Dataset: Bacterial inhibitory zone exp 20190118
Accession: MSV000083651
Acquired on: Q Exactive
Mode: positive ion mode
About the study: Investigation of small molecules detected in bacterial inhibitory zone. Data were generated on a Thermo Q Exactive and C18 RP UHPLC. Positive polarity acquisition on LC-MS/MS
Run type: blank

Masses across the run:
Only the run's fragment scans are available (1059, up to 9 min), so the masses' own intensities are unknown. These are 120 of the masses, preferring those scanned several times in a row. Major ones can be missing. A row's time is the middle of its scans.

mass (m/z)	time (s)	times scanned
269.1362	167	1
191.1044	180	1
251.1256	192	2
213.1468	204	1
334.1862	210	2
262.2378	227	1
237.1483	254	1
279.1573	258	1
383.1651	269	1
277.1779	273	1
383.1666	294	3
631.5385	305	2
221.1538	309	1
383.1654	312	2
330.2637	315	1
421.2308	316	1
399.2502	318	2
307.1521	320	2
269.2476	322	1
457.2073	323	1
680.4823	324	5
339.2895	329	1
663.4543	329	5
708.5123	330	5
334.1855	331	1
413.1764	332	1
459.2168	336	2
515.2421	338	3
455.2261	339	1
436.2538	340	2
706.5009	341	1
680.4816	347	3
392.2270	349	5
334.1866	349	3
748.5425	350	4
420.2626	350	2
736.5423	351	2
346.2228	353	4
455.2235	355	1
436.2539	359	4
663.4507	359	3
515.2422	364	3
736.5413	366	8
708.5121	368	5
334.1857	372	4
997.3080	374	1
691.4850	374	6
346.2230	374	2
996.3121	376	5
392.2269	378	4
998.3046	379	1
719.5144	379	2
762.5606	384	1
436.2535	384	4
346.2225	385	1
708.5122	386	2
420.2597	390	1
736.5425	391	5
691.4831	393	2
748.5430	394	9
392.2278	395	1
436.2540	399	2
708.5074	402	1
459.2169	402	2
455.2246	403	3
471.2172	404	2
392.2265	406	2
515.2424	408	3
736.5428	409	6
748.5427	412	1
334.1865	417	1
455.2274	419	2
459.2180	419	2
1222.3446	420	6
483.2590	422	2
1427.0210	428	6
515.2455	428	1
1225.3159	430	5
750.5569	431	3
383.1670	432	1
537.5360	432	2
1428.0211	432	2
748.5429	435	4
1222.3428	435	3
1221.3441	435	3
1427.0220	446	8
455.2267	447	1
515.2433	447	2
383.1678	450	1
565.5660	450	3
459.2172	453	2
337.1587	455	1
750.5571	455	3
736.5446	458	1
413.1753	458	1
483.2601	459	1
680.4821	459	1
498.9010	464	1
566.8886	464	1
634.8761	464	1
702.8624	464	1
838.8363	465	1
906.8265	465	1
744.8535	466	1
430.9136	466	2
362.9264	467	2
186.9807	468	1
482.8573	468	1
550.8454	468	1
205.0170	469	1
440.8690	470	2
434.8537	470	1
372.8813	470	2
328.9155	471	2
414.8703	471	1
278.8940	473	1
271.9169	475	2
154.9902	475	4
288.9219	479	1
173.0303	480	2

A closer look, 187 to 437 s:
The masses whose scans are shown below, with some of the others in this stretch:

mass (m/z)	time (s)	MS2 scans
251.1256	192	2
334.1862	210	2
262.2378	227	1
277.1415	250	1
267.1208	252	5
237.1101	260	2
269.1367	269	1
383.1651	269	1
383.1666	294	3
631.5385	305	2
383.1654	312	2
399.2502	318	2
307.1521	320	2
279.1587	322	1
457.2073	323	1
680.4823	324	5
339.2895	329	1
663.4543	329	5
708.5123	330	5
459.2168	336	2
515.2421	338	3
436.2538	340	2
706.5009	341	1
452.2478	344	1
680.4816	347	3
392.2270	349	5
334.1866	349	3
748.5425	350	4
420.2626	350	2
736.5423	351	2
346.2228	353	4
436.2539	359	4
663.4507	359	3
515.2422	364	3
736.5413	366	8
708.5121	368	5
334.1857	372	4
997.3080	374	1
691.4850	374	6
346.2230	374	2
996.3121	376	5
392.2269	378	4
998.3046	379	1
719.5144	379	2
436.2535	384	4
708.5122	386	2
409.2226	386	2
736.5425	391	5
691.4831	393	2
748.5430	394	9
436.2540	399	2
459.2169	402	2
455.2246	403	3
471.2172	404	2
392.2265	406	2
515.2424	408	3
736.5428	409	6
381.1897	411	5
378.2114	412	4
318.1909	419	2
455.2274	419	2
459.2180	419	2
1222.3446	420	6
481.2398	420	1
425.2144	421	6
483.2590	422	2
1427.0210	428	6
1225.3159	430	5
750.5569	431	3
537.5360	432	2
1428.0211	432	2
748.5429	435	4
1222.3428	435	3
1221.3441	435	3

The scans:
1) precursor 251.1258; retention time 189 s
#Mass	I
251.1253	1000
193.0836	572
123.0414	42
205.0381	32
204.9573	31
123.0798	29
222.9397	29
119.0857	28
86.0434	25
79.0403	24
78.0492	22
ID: Likely formula C12H20O4 ([M+Na]+, ion C12H20NaO4+).
Assigned peaks: m/z 119.0857 C9H11+; m/z 251.1253 precursor

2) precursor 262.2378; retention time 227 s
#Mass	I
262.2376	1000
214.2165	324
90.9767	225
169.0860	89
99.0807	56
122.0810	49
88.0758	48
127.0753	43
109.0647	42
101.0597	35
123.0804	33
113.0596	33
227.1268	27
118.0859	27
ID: Best ion formula, uncertain: C14H32NO3+.
Assigned peaks: m/z 88.0758 C4H10NO+; m/z 99.0807 C6H11O+; m/z 101.0597 C5H9O2+; m/z 109.0647 C7H9O+; m/z 113.0596 C6H9O2+; m/z 118.0859 C5H12NO2+; m/z 122.0810 C4H12NO3+; m/z 127.0753 C7H11O2+; m/z 214.2165 C13H28NO+; m/z 262.2376 precursor
Chance of each structure for C14H32NO3 [M]+: 14% CCCCCCCCCC[N+](O)(CCO)CCO (in silico); 86% not listed

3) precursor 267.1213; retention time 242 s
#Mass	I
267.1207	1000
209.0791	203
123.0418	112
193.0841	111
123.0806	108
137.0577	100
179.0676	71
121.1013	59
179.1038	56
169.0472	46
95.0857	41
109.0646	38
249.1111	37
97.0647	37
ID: Likely formula C12H20O5 ([M+Na]+, ion C12H20NaO5+).
Assigned peaks: m/z 95.0857 C7H11+; m/z 97.0647 C6H9O+; m/z 109.0646 C7H9O+; m/z 121.1013 C9H13+; m/z 169.0472 C6H10NaO4+; m/z 179.1038 C9H16NaO2+; m/z 209.0791 C9H14NaO4+; m/z 249.1111 C12H18NaO4+; m/z 267.1207 precursor

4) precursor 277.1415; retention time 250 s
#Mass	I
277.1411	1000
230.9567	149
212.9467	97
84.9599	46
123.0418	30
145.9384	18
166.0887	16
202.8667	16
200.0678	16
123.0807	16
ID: The ion is C14H22NaO4+. This ion alone may not settle the call.

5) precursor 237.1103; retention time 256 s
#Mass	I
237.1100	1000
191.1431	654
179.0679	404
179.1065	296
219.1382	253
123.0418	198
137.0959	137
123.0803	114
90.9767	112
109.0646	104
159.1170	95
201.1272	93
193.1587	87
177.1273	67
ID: Best ion formula, uncertain: C11H18NaO4+. This scan alone may not settle the call.

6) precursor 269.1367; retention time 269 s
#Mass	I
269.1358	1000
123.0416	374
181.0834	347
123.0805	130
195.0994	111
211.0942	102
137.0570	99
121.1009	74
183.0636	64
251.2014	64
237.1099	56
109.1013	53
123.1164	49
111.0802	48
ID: Likely formula C12H22O5 ([M+Na]+, ion C12H22NaO5+).
Assigned peaks: m/z 109.1013 C8H13+; m/z 111.0802 C7H11O+; m/z 121.1009 C9H13+; m/z 123.1164 C9H15+; m/z 183.0636 C7H12NaO4+; m/z 211.0942 C9H16NaO4+; m/z 269.1358 precursor

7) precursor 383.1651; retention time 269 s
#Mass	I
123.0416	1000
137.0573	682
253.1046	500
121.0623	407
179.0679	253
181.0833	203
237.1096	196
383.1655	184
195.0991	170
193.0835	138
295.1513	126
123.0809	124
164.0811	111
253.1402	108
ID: Likely formula C17H28O8 ([M+Na]+, ion C17H28NaO8+).
Assigned peaks: m/z 253.1046 C11H18NaO5+; m/z 253.1402 C12H22NaO4+; m/z 295.1513 C14H24NaO5+; m/z 383.1655 precursor

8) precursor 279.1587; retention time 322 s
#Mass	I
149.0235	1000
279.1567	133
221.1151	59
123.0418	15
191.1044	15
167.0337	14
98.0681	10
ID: Tentatively Dibutyl phthalate, CCCCOC(=O)c1ccccc1C(=O)OCCCC or a related isomer (C16H22O4, [M+H]+). Class: Benzene and substituted derivatives.
Assigned peaks: m/z 149.0235 C8H5O3+; m/z 279.1567 precursor

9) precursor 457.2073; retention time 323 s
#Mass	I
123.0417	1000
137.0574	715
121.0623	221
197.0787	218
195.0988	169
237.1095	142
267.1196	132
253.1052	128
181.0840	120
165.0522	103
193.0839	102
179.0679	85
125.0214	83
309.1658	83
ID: Likely formula C20H34O10 ([M+Na]+, ion C20H34NaO10+).
Assigned peaks: m/z 125.0214 C4H6NaO3+; m/z 165.0522 C7H10NaO3+; m/z 197.0787 C8H14NaO4+; m/z 253.1052 C11H18NaO5+; m/z 267.1196 C12H20NaO5+; m/z 309.1658 C15H26NaO5+

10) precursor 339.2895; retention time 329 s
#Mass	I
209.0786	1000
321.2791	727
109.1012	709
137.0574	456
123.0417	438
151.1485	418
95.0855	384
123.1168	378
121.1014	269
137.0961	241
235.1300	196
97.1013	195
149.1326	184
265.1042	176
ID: The ion is C21H39O3+.
Assigned peaks: m/z 95.0855 C7H11+; m/z 97.1013 C7H13+; m/z 109.1012 C8H13+; m/z 121.1014 C9H13+; m/z 123.1168 C9H15+; m/z 137.0961 C9H13O+; m/z 149.1326 C11H17+; m/z 151.1485 C11H19+; m/z 321.2791 C21H37O2+

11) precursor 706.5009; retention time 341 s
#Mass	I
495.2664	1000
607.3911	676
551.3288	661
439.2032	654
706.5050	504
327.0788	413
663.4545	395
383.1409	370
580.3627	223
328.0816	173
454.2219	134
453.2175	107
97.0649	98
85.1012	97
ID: By mass alone: 97.0649 C6H9O+, 85.1012 C6H13+.

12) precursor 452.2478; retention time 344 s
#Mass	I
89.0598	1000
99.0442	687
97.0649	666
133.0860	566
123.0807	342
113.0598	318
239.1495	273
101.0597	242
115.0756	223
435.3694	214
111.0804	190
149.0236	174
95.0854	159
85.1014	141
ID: Best ion formula, uncertain: C20H38NO10+. This scan alone may not settle the call.
Assigned peaks: m/z 85.1014 C6H13+; m/z 89.0598 C4H9O2+; m/z 95.0854 C7H11+; m/z 97.0649 C6H9O+; m/z 99.0442 C5H7O2+; m/z 101.0597 C5H9O2+; m/z 111.0804 C7H11O+; m/z 113.0598 C6H9O2+; m/z 115.0756 C6H11O2+; m/z 133.0860 C6H13O3+; m/z 149.0236 C8H5O3+; m/z 239.1495 C10H23O6+

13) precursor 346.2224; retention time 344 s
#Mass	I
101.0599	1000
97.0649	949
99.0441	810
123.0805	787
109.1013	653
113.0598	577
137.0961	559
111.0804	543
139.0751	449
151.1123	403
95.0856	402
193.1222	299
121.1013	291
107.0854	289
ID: Likely formula C17H28O6 ([M+NH4]+, ion C17H32NO6+).
Assigned peaks: m/z 95.0856 C7H11+; m/z 97.0649 C6H9O+; m/z 99.0441 C5H7O2+; m/z 101.0599 C5H9O2+; m/z 107.0854 C8H11+; m/z 109.1013 C8H13+; m/z 111.0804 C7H11O+; m/z 113.0598 C6H9O2+; m/z 121.1013 C9H13+; m/z 137.0961 C9H13O+; m/z 139.0751 C8H11O2+; m/z 151.1123 C10H15O+

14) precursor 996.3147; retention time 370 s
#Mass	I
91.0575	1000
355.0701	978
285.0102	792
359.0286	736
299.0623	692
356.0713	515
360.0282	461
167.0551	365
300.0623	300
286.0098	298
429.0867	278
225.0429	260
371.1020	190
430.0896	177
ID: Likely siloxane background ion.

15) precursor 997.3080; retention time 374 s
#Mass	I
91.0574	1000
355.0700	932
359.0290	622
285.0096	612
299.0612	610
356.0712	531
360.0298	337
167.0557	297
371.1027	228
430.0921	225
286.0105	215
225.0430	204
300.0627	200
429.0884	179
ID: Likely siloxane background ion.

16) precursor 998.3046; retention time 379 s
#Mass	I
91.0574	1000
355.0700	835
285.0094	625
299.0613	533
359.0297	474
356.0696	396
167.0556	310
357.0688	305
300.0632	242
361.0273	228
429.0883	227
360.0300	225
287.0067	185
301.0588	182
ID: Likely siloxane background ion.

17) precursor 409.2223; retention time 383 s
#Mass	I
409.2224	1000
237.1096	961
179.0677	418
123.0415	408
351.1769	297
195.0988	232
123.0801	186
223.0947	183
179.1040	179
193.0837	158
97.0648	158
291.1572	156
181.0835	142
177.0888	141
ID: Likely formula C20H34O7 ([M+Na]+, ion C20H34NaO7+).
Assigned peaks: m/z 97.0648 C6H9O+; m/z 177.0888 C9H14NaO2+; m/z 179.1040 C9H16NaO2+; m/z 223.0947 C10H16NaO4+; m/z 291.1572 C15H24NaO4+; m/z 351.1769 C17H28NaO6+; m/z 409.2224 precursor

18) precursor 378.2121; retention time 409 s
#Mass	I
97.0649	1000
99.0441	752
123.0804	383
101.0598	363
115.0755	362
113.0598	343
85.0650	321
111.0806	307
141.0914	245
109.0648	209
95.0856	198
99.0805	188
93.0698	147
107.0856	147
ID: The ion is C17H32NO8+.
Assigned peaks: m/z 85.0650 C5H9O+; m/z 93.0698 C7H9+; m/z 95.0856 C7H11+; m/z 97.0649 C6H9O+; m/z 99.0441 C5H7O2+; m/z 99.0805 C6H11O+; m/z 101.0598 C5H9O2+; m/z 107.0856 C8H11+; m/z 109.0648 C7H9O+; m/z 111.0806 C7H11O+; m/z 113.0598 C6H9O2+; m/z 115.0755 C6H11O2+; m/z 141.0914 C8H13O2+
Chance of each structure for C17H28O8 [M+NH4]+: 25% C(OCC(COCC1CO1)(COCC1CO1)COCC1CO1)C1CO1; 75% not listed

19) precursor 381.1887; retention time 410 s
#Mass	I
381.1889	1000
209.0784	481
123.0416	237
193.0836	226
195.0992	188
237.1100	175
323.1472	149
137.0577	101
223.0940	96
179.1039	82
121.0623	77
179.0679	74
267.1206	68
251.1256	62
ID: Likely formula C18H30O7 ([M+Na]+, ion C18H30NaO7+).
Assigned peaks: m/z 179.1039 C9H16NaO2+; m/z 209.0784 C9H14NaO4+; m/z 223.0940 C10H16NaO4+; m/z 251.1256 C12H20NaO4+; m/z 267.1206 C12H20NaO5+; m/z 323.1472 C15H24NaO6+; m/z 381.1889 precursor

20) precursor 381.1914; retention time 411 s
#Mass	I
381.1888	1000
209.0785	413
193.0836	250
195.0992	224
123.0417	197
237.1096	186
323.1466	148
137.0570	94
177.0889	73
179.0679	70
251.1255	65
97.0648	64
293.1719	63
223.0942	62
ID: Likely formula C18H30O7 ([M+Na]+, ion C18H30NaO7+).
Assigned peaks: m/z 97.0648 C6H9O+; m/z 177.0889 C9H14NaO2+; m/z 209.0785 C9H14NaO4+; m/z 223.0942 C10H16NaO4+; m/z 251.1255 C12H20NaO4+; m/z 293.1719 C15H26NaO4+; m/z 323.1466 C15H24NaO6+; m/z 381.1888 precursor

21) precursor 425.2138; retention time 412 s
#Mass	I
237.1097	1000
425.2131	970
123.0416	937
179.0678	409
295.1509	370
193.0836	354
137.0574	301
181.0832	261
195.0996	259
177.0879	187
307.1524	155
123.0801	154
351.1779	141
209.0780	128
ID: Likely formula C20H34O8 ([M+Na]+, ion C20H34NaO8+).
Assigned peaks: m/z 177.0879 C9H14NaO2+; m/z 209.0780 C9H14NaO4+; m/z 295.1509 C14H24NaO5+; m/z 351.1779 C17H28NaO6+; m/z 425.2131 precursor

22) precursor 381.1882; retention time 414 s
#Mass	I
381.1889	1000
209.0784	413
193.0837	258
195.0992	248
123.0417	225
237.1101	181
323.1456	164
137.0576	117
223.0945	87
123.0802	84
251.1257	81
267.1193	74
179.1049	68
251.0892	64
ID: Likely formula C18H30O7 ([M+Na]+, ion C18H30NaO7+).
Assigned peaks: m/z 179.1049 C9H16NaO2+; m/z 209.0784 C9H14NaO4+; m/z 223.0945 C10H16NaO4+; m/z 251.0892 C11H16NaO5+; m/z 251.1257 C12H20NaO4+; m/z 267.1193 C12H20NaO5+; m/z 323.1456 C15H24NaO6+; m/z 381.1889 precursor

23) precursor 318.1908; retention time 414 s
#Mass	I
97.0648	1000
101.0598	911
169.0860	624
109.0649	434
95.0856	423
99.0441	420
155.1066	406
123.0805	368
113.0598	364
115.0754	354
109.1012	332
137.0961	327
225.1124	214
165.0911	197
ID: The ion is C15H28NO6+.
Assigned peaks: m/z 95.0856 C7H11+; m/z 97.0648 C6H9O+; m/z 99.0441 C5H7O2+; m/z 101.0598 C5H9O2+; m/z 109.0649 C7H9O+; m/z 109.1012 C8H13+; m/z 113.0598 C6H9O2+; m/z 115.0754 C6H11O2+; m/z 137.0961 C9H13O+; m/z 155.1066 C9H15O2+; m/z 165.0911 C10H13O2+; m/z 169.0860 C9H13O3+; m/z 225.1124 C12H17O4+

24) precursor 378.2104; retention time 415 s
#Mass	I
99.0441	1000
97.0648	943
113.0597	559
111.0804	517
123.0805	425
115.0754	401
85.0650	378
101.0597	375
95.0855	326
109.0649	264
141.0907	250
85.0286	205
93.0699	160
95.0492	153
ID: The ion is C17H32NO8+.
Assigned peaks: m/z 85.0286 C4H5O2+; m/z 85.0650 C5H9O+; m/z 93.0699 C7H9+; m/z 95.0492 C6H7O+; m/z 95.0855 C7H11+; m/z 97.0648 C6H9O+; m/z 99.0441 C5H7O2+; m/z 101.0597 C5H9O2+; m/z 109.0649 C7H9O+; m/z 111.0804 C7H11O+; m/z 113.0597 C6H9O2+; m/z 115.0754 C6H11O2+; m/z 141.0907 C8H13O2+
Chance of each structure for C17H28O8 [M+NH4]+: 25% C(OCC(COCC1CO1)(COCC1CO1)COCC1CO1)C1CO1; 75% not listed

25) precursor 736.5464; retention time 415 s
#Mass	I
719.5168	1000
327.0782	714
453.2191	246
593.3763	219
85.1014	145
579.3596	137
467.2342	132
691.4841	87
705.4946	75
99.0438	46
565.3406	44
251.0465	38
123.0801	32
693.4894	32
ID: Level 4: C39H75N3O8 | [M+Na]+.
Assigned peaks: m/z 85.1014 C6H13+; m/z 99.0438 C5H7O2+; m/z 453.2191 C20H34N2NaO8+; m/z 467.2342 C21H36N2NaO8+; m/z 579.3596 C29H52N2NaO8+; m/z 593.3763 C30H54N2NaO8+; m/z 691.4841 C37H68N2NaO8+; m/z 719.5168 C39H72N2NaO8+

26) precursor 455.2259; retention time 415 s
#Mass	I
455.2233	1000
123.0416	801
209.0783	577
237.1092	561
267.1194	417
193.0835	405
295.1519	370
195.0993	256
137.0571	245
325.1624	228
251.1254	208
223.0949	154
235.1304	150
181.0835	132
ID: Likely formula C21H36O9 ([M+Na]+, ion C21H36NaO9+).
Assigned peaks: m/z 209.0783 C9H14NaO4+; m/z 223.0949 C10H16NaO4+; m/z 235.1304 C12H20NaO3+; m/z 251.1254 C12H20NaO4+; m/z 267.1194 C12H20NaO5+; m/z 295.1519 C14H24NaO5+; m/z 325.1624 C15H26NaO6+; m/z 455.2233 precursor

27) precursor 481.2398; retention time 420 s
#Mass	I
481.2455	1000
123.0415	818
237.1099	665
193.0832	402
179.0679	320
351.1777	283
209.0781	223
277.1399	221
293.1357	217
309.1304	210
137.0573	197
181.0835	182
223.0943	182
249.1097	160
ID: Candidate ion formulas, none certain: C23H38NaO9+ 0.11.

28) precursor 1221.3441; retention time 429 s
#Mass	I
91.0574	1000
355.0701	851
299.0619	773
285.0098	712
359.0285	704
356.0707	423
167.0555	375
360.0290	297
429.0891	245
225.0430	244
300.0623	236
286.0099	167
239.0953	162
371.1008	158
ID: Likely siloxane background ion.

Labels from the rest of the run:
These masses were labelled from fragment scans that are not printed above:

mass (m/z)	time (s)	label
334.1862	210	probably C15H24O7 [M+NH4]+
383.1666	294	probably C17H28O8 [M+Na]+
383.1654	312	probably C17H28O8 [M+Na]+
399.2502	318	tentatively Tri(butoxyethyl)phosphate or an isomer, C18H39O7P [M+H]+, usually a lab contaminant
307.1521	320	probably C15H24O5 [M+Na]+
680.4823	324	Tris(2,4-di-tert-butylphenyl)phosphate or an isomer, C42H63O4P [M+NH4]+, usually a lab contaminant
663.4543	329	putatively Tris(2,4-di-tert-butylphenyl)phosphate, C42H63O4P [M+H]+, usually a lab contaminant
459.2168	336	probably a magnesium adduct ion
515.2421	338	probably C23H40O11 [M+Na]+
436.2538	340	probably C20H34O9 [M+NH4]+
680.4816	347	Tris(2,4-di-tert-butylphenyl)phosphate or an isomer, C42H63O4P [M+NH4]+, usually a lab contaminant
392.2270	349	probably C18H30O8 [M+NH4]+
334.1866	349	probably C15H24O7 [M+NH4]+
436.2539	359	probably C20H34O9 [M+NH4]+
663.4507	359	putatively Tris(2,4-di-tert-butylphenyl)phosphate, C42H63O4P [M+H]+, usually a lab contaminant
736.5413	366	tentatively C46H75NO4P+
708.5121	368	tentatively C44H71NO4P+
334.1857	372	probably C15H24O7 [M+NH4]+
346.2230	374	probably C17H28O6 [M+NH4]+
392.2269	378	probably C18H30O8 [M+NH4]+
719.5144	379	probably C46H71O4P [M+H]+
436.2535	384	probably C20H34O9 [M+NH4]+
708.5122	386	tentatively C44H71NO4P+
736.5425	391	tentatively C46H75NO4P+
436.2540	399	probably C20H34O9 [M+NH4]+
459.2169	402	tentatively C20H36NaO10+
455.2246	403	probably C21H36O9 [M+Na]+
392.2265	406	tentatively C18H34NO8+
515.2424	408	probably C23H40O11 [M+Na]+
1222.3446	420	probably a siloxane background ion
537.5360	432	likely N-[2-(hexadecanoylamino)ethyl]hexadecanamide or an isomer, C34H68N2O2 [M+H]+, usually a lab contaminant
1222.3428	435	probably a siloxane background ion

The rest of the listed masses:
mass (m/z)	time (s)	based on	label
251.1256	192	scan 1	probably C12H20O4 [M+Na]+
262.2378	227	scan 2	tentatively C14H32NO3+
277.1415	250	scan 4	probably C14H22NaO4+
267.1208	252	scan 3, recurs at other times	probably C12H20O5 [M+Na]+ (perhaps background, or a peak's tail)
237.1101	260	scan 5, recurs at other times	tentatively C11H18NaO4+ (perhaps background, or a peak's tail)
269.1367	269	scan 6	probably C12H22O5 [M+Na]+
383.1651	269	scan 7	probably C17H28O8 [M+Na]+
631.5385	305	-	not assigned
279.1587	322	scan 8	tentatively Dibutyl phthalate or an isomer, C16H22O4 [M+H]+, usually a lab contaminant
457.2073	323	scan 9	probably C20H34O10 [M+Na]+
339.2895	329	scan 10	C21H39O3+
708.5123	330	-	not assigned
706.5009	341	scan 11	not assigned
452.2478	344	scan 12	tentatively C20H38NO10+
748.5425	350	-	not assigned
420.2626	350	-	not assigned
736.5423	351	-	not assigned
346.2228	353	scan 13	probably C17H28O6 [M+NH4]+
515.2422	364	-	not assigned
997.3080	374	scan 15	probably a siloxane background ion
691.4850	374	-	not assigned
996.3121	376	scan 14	probably a siloxane background ion
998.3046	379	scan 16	probably a siloxane background ion
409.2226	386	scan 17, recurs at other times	probably C20H34O7 [M+Na]+ (perhaps background, or a peak's tail)
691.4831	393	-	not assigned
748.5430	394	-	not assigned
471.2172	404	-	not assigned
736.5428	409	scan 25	probably C39H75N3O8 [M+Na]+
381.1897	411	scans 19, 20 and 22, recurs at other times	probably C18H30O7 [M+Na]+ (perhaps background, or a peak's tail)
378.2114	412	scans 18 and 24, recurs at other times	C17H32NO8+ (perhaps background, or a peak's tail)
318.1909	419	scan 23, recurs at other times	C15H28NO6+ (perhaps background, or a peak's tail)
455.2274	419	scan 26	probably C21H36O9 [M+Na]+
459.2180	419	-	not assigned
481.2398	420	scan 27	not assigned
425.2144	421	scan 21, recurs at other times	probably C20H34O8 [M+Na]+ (perhaps background, or a peak's tail)
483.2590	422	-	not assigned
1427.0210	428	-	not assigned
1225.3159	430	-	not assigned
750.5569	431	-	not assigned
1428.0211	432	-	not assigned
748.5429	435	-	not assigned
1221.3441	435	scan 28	probably a siloxane background ion